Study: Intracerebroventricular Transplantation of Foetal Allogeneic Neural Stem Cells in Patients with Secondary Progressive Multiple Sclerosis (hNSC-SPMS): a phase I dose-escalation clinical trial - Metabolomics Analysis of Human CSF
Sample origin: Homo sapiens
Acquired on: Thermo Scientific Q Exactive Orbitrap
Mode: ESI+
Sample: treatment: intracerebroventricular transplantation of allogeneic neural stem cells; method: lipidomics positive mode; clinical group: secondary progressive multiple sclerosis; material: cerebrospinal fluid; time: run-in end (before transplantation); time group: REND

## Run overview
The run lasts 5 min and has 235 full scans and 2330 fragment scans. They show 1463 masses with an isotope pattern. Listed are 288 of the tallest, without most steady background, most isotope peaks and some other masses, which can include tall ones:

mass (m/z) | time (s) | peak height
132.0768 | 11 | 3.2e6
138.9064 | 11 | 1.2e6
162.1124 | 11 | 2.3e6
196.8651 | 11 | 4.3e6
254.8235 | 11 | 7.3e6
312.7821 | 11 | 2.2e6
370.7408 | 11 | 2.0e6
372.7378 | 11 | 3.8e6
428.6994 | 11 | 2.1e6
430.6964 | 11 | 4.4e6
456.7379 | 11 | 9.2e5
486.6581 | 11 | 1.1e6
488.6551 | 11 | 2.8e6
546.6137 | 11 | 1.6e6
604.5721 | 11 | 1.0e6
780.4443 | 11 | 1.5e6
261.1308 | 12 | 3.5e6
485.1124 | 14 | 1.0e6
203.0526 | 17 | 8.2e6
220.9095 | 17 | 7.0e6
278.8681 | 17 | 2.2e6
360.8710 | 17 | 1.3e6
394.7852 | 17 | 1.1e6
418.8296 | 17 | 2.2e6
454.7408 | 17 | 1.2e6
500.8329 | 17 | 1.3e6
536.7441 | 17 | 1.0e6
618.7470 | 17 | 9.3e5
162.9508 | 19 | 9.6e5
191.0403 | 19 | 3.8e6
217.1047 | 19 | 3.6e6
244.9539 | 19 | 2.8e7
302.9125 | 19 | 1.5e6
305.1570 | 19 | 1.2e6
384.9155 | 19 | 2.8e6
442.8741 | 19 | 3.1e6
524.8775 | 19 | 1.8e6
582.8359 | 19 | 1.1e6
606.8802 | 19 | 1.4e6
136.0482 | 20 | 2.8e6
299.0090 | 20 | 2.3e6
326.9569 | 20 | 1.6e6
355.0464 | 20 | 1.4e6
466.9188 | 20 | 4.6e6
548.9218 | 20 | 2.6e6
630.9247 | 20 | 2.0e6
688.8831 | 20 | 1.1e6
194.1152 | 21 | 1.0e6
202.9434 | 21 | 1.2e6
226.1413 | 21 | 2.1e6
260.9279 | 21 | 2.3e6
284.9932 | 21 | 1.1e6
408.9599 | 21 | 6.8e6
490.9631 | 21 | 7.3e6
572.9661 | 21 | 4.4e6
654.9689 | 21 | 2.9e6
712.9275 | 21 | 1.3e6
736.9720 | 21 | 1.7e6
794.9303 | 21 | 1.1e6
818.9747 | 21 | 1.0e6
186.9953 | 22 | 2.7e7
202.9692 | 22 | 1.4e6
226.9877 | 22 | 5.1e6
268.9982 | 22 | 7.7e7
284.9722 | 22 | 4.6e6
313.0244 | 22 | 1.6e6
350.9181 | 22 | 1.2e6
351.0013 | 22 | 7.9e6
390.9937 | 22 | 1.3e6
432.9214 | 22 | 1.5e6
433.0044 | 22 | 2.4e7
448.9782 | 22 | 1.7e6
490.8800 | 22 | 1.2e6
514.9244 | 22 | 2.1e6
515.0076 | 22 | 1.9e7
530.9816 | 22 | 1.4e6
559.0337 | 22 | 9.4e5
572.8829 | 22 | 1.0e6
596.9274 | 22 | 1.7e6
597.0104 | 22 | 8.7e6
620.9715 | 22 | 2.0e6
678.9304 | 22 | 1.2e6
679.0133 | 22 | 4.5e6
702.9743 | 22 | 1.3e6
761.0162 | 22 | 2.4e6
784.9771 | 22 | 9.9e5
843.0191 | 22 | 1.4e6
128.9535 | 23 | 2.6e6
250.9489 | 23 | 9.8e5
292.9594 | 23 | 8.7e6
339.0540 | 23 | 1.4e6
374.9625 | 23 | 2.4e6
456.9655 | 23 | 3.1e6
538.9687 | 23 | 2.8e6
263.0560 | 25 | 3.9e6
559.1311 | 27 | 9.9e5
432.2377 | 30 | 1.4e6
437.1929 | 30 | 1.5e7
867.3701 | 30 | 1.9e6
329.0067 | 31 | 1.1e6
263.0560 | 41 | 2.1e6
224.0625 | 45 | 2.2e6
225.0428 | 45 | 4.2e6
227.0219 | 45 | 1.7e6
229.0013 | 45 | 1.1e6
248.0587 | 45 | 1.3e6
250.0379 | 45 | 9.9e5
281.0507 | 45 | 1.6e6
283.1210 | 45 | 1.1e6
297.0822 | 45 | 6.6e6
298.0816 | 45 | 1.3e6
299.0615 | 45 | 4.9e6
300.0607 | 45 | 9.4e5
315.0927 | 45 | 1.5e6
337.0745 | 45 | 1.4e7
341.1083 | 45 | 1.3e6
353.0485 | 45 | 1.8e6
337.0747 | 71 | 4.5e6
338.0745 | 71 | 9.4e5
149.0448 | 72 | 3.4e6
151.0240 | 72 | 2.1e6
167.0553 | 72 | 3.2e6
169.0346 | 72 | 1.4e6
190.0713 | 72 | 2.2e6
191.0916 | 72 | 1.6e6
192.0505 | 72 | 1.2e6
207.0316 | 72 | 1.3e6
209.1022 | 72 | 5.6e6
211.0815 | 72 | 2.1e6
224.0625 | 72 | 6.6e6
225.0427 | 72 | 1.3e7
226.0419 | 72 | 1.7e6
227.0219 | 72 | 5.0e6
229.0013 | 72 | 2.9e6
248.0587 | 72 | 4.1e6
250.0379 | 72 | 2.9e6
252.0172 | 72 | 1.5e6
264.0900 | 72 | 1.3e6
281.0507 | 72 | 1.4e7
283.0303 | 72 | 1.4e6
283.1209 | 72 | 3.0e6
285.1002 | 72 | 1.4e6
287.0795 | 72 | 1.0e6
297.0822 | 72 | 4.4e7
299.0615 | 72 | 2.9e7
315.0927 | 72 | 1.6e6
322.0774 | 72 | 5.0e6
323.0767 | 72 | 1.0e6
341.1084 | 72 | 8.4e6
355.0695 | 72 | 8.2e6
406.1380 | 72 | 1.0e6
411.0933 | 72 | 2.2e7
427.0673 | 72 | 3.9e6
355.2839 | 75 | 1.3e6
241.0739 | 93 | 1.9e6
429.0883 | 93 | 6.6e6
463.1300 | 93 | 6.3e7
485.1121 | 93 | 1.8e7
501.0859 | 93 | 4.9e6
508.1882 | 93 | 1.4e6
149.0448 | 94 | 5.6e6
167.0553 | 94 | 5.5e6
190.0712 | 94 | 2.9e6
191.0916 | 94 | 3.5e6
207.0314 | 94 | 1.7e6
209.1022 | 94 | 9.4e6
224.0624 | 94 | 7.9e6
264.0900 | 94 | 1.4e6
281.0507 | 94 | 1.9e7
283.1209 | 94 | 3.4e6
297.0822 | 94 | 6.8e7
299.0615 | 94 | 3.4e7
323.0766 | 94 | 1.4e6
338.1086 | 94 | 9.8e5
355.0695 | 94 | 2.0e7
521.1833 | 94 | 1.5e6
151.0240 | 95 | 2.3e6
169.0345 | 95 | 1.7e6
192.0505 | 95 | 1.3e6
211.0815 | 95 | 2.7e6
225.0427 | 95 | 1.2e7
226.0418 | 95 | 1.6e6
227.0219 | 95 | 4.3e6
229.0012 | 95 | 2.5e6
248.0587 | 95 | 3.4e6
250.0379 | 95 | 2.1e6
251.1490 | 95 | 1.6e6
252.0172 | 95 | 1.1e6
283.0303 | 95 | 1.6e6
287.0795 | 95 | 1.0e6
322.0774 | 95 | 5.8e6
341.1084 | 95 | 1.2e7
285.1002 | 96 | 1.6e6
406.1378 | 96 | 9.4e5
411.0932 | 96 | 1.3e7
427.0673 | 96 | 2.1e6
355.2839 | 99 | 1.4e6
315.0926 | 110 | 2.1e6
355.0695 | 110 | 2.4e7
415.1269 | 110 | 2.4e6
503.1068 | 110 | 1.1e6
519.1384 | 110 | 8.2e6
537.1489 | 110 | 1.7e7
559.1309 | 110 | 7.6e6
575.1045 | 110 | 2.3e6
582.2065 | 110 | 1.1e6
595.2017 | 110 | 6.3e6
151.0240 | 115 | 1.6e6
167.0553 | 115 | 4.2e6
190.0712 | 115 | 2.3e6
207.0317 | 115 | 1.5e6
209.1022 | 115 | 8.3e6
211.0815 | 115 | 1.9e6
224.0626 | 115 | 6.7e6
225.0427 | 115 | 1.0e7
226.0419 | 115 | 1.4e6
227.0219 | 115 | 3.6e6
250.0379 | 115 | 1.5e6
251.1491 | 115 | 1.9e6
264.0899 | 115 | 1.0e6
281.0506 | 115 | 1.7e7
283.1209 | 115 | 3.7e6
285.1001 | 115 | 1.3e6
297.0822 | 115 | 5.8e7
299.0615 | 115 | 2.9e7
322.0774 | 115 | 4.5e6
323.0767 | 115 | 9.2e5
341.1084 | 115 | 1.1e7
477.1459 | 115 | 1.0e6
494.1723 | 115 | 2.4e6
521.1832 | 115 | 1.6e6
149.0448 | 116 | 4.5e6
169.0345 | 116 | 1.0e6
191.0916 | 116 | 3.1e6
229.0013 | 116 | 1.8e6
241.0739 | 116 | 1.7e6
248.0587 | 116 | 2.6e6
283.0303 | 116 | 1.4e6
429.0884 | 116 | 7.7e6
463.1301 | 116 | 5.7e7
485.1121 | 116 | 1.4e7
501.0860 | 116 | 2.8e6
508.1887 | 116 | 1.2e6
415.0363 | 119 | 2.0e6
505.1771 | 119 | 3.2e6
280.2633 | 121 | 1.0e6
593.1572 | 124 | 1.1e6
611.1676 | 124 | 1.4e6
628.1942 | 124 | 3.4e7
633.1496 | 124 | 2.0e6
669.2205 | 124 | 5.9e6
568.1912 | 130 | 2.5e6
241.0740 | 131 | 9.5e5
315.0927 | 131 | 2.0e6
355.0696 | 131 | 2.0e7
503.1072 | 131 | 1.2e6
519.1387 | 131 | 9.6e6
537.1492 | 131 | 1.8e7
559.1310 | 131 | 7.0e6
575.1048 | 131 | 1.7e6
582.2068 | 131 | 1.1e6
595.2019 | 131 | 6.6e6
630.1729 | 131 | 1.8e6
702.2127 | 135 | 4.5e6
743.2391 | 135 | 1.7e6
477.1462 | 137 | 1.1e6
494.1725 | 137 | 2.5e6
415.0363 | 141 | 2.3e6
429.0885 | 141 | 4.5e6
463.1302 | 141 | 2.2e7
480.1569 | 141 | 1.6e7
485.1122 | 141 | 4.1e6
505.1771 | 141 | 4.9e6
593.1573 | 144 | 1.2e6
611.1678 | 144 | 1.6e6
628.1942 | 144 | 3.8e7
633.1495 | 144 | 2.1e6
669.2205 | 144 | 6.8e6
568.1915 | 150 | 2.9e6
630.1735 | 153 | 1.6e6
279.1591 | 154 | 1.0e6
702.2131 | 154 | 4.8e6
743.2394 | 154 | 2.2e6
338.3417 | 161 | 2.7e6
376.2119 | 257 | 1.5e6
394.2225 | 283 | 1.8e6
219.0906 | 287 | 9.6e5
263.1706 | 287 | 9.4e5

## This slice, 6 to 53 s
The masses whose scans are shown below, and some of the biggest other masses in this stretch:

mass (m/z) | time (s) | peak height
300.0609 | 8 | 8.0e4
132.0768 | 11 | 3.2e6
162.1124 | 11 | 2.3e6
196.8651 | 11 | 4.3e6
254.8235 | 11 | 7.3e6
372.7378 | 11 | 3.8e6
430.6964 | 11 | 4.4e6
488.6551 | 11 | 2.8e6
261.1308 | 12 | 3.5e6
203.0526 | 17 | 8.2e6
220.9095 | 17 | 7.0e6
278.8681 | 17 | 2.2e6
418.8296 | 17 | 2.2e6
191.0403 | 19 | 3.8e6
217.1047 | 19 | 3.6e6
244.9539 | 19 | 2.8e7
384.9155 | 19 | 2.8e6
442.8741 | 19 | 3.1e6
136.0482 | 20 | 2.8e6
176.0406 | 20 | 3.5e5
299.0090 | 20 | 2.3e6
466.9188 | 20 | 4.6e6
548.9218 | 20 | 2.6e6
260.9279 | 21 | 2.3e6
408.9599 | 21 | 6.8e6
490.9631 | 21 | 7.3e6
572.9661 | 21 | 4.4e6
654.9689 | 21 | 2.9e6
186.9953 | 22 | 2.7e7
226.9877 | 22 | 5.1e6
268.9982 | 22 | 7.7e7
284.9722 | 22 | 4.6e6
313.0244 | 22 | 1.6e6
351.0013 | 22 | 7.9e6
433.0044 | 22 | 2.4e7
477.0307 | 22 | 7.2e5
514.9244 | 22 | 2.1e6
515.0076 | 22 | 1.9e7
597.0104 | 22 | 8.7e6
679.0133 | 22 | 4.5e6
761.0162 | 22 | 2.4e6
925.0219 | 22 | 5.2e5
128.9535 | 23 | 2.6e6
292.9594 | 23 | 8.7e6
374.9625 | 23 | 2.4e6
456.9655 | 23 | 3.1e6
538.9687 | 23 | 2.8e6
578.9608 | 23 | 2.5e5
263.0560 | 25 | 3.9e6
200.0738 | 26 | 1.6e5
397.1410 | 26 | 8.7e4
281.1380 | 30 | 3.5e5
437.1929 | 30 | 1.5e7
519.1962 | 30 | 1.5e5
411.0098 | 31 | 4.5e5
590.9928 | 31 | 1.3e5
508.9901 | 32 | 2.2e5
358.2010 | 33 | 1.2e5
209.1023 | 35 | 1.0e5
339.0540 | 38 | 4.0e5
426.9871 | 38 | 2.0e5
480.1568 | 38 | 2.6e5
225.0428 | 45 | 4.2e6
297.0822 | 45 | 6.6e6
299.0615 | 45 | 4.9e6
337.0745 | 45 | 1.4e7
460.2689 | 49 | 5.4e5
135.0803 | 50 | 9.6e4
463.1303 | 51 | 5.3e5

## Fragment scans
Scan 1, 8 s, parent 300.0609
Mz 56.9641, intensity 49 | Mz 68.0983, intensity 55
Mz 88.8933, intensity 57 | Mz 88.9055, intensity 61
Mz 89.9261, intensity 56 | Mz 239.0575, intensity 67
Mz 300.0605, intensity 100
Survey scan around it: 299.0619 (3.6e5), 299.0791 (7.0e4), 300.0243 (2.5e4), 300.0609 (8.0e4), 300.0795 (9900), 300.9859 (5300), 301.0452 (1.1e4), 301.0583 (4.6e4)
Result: Reads as inorganic or metal-containing ion. Confidence 0.65.

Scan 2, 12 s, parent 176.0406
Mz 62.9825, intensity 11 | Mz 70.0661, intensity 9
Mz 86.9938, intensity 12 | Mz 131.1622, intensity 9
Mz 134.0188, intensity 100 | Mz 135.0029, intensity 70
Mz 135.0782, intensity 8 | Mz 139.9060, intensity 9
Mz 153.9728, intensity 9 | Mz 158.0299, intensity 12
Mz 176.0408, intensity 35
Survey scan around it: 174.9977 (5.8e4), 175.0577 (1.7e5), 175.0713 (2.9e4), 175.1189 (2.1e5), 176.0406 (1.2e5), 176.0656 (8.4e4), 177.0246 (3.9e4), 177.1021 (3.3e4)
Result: No confident match or formula. The spectrum may be mixed.

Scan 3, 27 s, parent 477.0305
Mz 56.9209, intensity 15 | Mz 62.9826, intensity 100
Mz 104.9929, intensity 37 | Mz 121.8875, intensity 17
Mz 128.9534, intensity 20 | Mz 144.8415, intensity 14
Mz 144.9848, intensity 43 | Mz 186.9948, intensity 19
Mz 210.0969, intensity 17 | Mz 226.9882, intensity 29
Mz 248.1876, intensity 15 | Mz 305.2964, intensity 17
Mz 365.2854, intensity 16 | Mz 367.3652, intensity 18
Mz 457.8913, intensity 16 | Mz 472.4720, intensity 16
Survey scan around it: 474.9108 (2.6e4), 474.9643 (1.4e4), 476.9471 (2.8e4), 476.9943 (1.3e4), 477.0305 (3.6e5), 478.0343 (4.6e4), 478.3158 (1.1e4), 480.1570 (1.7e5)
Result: Reads as inorganic or metal-containing ion. Confidence 0.80.

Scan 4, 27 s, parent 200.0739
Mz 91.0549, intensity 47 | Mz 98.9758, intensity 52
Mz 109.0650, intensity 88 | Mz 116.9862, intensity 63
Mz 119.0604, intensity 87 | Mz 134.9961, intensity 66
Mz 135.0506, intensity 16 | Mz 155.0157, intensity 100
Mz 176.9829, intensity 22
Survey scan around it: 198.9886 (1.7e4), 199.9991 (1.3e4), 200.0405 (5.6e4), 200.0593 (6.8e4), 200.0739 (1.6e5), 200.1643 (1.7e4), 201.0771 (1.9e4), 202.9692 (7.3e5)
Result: The ion is C9H14NO2S+. Much of the strong signal is not assigned to this ion. The spectrum may be mixed.

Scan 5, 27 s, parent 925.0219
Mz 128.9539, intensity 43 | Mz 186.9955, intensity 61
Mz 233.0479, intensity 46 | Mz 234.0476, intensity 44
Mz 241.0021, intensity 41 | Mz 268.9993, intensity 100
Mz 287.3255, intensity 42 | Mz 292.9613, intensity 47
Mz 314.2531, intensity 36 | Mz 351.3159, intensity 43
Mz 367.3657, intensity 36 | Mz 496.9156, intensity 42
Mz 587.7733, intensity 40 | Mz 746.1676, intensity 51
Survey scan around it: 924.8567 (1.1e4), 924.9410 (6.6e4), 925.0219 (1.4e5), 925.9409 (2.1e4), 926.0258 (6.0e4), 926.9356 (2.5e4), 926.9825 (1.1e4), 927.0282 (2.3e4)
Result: Probably not a sample metabolite as such: salt cluster ion, C22H33O22Na12+. This scan alone may not settle the call. Confidence 0.69.

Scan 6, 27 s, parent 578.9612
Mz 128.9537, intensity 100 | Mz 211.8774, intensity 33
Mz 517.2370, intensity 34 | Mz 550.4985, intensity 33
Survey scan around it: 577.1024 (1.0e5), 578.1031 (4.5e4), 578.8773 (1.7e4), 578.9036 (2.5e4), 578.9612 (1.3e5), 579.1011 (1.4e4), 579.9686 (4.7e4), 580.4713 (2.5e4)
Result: Reads as inorganic or metal-containing ion. This scan alone may not settle the call. Confidence 0.78.

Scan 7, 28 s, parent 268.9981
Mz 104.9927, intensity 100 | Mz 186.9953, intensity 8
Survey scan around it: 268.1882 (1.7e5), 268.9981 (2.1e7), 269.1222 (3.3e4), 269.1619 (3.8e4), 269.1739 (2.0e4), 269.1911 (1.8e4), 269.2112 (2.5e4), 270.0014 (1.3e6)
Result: Probably not a sample metabolite as such: salt cluster ion, C6H9O6Na4+. Confidence 0.97.

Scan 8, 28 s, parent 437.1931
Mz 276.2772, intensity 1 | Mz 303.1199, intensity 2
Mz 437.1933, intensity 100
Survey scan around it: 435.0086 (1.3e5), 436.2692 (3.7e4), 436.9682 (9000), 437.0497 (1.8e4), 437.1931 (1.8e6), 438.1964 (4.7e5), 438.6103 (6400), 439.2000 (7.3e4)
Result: The ion is C24H30NaO6+. This scan alone may not settle the call. Confidence 0.90.
Structure candidates for C24H30O6 [M+Na]+, most likely first: Eplerenone, COC(=O)C1CC2=CC(=O)CCC2(C)C23OC2CC2(C)C(CCC24CCC(=O)O4)C13 (0.09); CCc1ccc(C2OC3COC(c4ccc(CC)cc4)OC3C(C(O)CO)O2)cc1 (0.03); Dimethyldibenzylidene sorbitol, Cc1ccc(C2OC3COC(c4ccc(C)c(C)c4)OC3C(C(O)CO)O2)cc1C (0.03); other (0.85)
Fragment ions: 437.1933 = precursor; 303.1199 = C15H20NaO5+

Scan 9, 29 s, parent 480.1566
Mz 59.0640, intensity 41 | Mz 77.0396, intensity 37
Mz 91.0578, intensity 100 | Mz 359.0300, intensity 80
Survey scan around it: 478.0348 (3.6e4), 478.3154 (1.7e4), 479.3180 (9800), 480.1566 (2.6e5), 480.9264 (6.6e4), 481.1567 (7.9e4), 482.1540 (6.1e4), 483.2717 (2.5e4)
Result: Reads as siloxane background ion. This scan alone may not settle the call. Confidence 0.93.

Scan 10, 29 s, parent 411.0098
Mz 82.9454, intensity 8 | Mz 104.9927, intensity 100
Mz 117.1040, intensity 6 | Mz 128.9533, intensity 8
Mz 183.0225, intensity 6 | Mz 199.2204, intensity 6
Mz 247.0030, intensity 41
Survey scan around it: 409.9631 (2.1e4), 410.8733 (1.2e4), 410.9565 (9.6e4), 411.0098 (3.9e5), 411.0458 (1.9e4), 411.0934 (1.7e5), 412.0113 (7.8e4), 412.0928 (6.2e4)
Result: Tentative formulas, best first: C10H13N4O10P2+, score 0.66. If right, neutral C10H12N4O10P2, [M+H]+.

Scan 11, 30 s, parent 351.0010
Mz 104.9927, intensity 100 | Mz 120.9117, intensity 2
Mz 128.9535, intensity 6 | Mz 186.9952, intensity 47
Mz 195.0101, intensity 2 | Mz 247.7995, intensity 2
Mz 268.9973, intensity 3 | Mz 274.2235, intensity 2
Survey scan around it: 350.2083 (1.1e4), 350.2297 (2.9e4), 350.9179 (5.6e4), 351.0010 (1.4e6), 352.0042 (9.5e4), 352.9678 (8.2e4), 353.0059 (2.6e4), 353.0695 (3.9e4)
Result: Probably not a sample metabolite as such: salt cluster ion, C8H12O8Na5+. Confidence 0.97.

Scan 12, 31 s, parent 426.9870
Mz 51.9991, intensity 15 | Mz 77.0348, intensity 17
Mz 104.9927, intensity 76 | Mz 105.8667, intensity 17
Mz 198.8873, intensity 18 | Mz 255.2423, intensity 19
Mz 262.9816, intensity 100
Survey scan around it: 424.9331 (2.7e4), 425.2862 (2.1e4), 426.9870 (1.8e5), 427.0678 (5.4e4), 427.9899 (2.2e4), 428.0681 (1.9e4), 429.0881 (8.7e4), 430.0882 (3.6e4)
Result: Reads as inorganic or metal-containing ion. This scan alone may not settle the call. Confidence 0.78.

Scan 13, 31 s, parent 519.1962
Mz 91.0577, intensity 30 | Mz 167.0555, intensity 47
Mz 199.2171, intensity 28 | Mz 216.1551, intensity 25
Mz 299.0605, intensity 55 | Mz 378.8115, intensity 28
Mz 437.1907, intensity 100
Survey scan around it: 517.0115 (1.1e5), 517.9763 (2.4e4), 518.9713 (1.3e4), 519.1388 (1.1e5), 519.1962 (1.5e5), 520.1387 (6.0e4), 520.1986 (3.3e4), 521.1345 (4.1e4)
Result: Reads as siloxane background ion. Confidence 0.95.

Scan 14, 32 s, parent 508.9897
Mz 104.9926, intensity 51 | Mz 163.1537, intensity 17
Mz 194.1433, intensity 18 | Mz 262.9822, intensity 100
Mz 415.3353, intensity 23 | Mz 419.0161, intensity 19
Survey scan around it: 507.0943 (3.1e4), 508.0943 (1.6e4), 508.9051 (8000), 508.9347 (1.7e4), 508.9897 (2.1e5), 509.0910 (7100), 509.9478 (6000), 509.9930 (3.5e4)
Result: Reads as inorganic or metal-containing ion. This scan alone may not settle the call. Confidence 0.78.

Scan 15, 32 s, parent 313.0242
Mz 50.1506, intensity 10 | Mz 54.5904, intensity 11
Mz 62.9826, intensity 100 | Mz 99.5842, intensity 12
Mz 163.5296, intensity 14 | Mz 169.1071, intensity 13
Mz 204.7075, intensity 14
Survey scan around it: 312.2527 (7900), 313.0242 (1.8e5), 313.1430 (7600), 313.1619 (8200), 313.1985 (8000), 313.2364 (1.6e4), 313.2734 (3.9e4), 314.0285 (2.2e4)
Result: Reads as inorganic or metal-containing ion. This scan alone may not settle the call. Confidence 0.78.

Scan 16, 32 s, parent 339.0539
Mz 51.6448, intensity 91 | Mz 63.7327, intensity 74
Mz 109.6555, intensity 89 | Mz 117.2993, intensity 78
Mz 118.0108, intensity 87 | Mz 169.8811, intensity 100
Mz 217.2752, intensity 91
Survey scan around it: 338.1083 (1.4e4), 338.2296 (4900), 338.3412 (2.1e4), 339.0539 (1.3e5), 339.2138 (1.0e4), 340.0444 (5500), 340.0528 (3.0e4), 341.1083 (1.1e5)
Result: Reads as inorganic or metal-containing ion. This scan alone may not settle the call. Confidence 0.78.

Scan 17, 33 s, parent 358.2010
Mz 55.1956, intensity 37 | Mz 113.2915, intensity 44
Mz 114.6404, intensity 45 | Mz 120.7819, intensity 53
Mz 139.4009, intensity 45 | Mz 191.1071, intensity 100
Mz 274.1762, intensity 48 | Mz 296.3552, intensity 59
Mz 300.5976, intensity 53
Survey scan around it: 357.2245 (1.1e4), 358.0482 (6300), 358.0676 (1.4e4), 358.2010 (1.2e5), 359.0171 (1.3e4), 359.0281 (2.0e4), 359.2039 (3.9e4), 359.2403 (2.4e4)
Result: The ion is C21H28NO4+. Much of the strong signal is not assigned to this ion.

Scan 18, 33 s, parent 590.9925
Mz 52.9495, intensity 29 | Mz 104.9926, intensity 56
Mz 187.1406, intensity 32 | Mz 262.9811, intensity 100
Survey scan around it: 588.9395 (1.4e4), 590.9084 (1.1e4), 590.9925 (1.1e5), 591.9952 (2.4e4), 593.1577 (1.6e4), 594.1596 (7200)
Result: Reads as inorganic or metal-containing ion. This scan alone may not settle the call. Confidence 0.78.

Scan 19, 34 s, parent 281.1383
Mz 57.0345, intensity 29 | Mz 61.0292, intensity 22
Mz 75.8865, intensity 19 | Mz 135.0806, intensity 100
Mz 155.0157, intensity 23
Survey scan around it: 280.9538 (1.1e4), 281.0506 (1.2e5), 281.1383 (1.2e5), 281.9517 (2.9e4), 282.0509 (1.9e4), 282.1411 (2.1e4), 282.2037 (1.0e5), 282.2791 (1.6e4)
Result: Best ion formula, uncertain: C15H21O5+. Confidence 0.85. The spectrum may be mixed.
Fragment ions: 135.0806 = C9H11O+; 61.0292 = C2H5O2+; 57.0345 = C3H5O+

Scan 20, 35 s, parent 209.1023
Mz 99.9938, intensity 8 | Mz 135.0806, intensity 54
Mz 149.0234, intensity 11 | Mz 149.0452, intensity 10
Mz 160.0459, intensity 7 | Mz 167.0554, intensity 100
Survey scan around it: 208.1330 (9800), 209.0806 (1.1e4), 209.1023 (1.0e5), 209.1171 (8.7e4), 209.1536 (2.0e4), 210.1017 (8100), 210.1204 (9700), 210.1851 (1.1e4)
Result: Best ion formula, uncertain: C8H17O6+. Confidence 0.56. The spectrum may be mixed.
Structure candidates for C8H16O6 [M+H]+, most likely first: propan-2-yl (2S,3R,4R)-2,3,4,5-tetrahydroxypentanoate, CC(C)OC(=O)C(O)C(O)C(O)CO (0.19); other (0.81)
Fragment ions: 167.0554 = C5H11O6+; 149.0452 = C5H9O5+

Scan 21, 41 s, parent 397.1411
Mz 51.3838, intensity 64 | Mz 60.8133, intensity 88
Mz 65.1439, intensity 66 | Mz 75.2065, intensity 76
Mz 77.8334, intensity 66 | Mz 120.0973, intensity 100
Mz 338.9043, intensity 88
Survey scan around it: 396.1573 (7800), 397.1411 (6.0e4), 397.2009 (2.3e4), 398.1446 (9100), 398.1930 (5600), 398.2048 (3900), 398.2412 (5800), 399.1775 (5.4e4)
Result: The ion is C21H26KO5+. This ion alone may not settle the call. Much of the strong signal is not assigned to this ion.

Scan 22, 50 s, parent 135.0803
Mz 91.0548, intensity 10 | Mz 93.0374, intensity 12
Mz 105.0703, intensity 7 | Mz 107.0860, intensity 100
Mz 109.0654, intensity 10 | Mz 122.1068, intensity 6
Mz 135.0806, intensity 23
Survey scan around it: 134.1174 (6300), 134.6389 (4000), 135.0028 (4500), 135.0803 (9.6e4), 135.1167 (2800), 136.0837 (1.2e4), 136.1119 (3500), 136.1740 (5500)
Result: Ion C9H11O+, likely [M+H]+ of C9H10O; structure open. Confidence 0.86.
Structure candidates for C9H10O [M+H]+, most likely first: 3,4-Dimethylbenzaldehyde, Cc1ccc(C=O)cc1C (0.15); 2,4-Dimethylbenzaldehyde, Cc1ccc(C=O)c(C)c1 (0.07); 3,5-Dimethylbenzaldehyde, Cc1cc(C)cc(C=O)c1 (0.04); other (0.74)
Fragment ions: 135.0806 = precursor; 109.0654 = C7H9O+; 107.0860 = C8H11+; 105.0703 = C8H9+; 91.0548 = C7H7+

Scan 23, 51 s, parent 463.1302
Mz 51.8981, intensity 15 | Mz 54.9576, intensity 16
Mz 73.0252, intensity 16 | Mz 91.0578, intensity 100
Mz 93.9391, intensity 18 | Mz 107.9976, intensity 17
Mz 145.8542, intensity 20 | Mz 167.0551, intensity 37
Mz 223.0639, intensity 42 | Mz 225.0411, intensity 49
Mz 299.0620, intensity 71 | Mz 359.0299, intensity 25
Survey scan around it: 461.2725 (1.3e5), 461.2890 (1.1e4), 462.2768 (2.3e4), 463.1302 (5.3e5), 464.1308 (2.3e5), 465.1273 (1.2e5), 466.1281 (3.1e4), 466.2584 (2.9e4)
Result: Reads as siloxane background ion. Confidence 0.90.

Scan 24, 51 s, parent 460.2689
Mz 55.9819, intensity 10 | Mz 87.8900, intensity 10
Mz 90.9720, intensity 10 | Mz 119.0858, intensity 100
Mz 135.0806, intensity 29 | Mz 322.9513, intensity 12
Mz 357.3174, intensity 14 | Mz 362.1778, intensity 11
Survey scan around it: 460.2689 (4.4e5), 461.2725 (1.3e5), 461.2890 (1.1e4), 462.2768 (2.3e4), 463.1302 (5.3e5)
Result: Tentative formulas, best first: C26H38NO6+, score 0.43.

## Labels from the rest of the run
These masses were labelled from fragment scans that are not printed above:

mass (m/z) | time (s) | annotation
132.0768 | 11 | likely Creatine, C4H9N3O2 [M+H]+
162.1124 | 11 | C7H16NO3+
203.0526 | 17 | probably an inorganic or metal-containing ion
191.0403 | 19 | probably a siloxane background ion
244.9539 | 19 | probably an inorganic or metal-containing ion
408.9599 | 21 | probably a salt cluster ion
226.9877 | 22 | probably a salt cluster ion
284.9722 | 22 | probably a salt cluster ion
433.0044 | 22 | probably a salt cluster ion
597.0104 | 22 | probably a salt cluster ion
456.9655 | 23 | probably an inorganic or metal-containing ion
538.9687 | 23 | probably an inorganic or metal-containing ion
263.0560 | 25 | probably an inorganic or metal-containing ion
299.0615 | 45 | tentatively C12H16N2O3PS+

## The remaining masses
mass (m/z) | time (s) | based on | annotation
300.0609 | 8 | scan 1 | probably an inorganic or metal-containing ion
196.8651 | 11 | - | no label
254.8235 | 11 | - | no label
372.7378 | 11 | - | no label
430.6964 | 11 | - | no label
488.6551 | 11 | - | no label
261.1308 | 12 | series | probably a PEG-type polymer or detergent, one of a series 44.026 Da apart in neutral mass
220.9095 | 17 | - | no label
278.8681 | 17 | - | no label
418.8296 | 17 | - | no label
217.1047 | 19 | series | probably a PEG-type polymer or detergent, one of a series 44.026 Da apart in neutral mass
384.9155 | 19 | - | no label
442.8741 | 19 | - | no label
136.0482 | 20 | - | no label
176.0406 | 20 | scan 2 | no label
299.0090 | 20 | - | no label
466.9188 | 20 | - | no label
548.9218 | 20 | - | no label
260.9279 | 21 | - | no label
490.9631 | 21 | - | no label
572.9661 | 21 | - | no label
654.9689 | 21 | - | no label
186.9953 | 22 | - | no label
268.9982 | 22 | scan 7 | probably a salt cluster ion
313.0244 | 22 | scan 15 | probably an inorganic or metal-containing ion
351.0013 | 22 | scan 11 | probably a salt cluster ion
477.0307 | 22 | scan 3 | probably an inorganic or metal-containing ion
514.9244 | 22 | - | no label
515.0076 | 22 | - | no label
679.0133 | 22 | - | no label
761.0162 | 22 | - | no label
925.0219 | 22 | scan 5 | probably a salt cluster ion
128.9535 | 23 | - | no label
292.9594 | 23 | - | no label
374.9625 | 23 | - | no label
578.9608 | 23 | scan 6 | probably an inorganic or metal-containing ion
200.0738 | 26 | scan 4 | probably C9H14NO2S+ (the spectrum may be mixed)
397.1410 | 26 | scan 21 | probably C21H26KO5+ (the spectrum may be mixed)
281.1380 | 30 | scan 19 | tentatively C15H21O5+ (the spectrum may be mixed)
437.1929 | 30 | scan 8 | probably C24H30NaO6+
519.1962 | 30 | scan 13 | probably a siloxane background ion
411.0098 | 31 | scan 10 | no label
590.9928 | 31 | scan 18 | probably an inorganic or metal-containing ion
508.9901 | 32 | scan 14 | probably an inorganic or metal-containing ion
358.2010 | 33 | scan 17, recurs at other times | probably C21H28NO4+ (the spectrum may be mixed) (perhaps background, or a peak's tail)
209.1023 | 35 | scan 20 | tentatively C8H17O6+ (the spectrum may be mixed)
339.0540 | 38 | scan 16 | probably an inorganic or metal-containing ion
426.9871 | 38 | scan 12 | probably an inorganic or metal-containing ion
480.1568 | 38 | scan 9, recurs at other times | probably a siloxane background ion (perhaps background, or a peak's tail)
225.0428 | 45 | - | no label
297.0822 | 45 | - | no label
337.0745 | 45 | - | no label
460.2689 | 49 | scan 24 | no label
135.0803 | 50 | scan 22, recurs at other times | probably C9H10O [M+H]+ (perhaps background, or a peak's tail)
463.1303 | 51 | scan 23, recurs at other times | probably a siloxane background ion (perhaps background, or a peak's tail)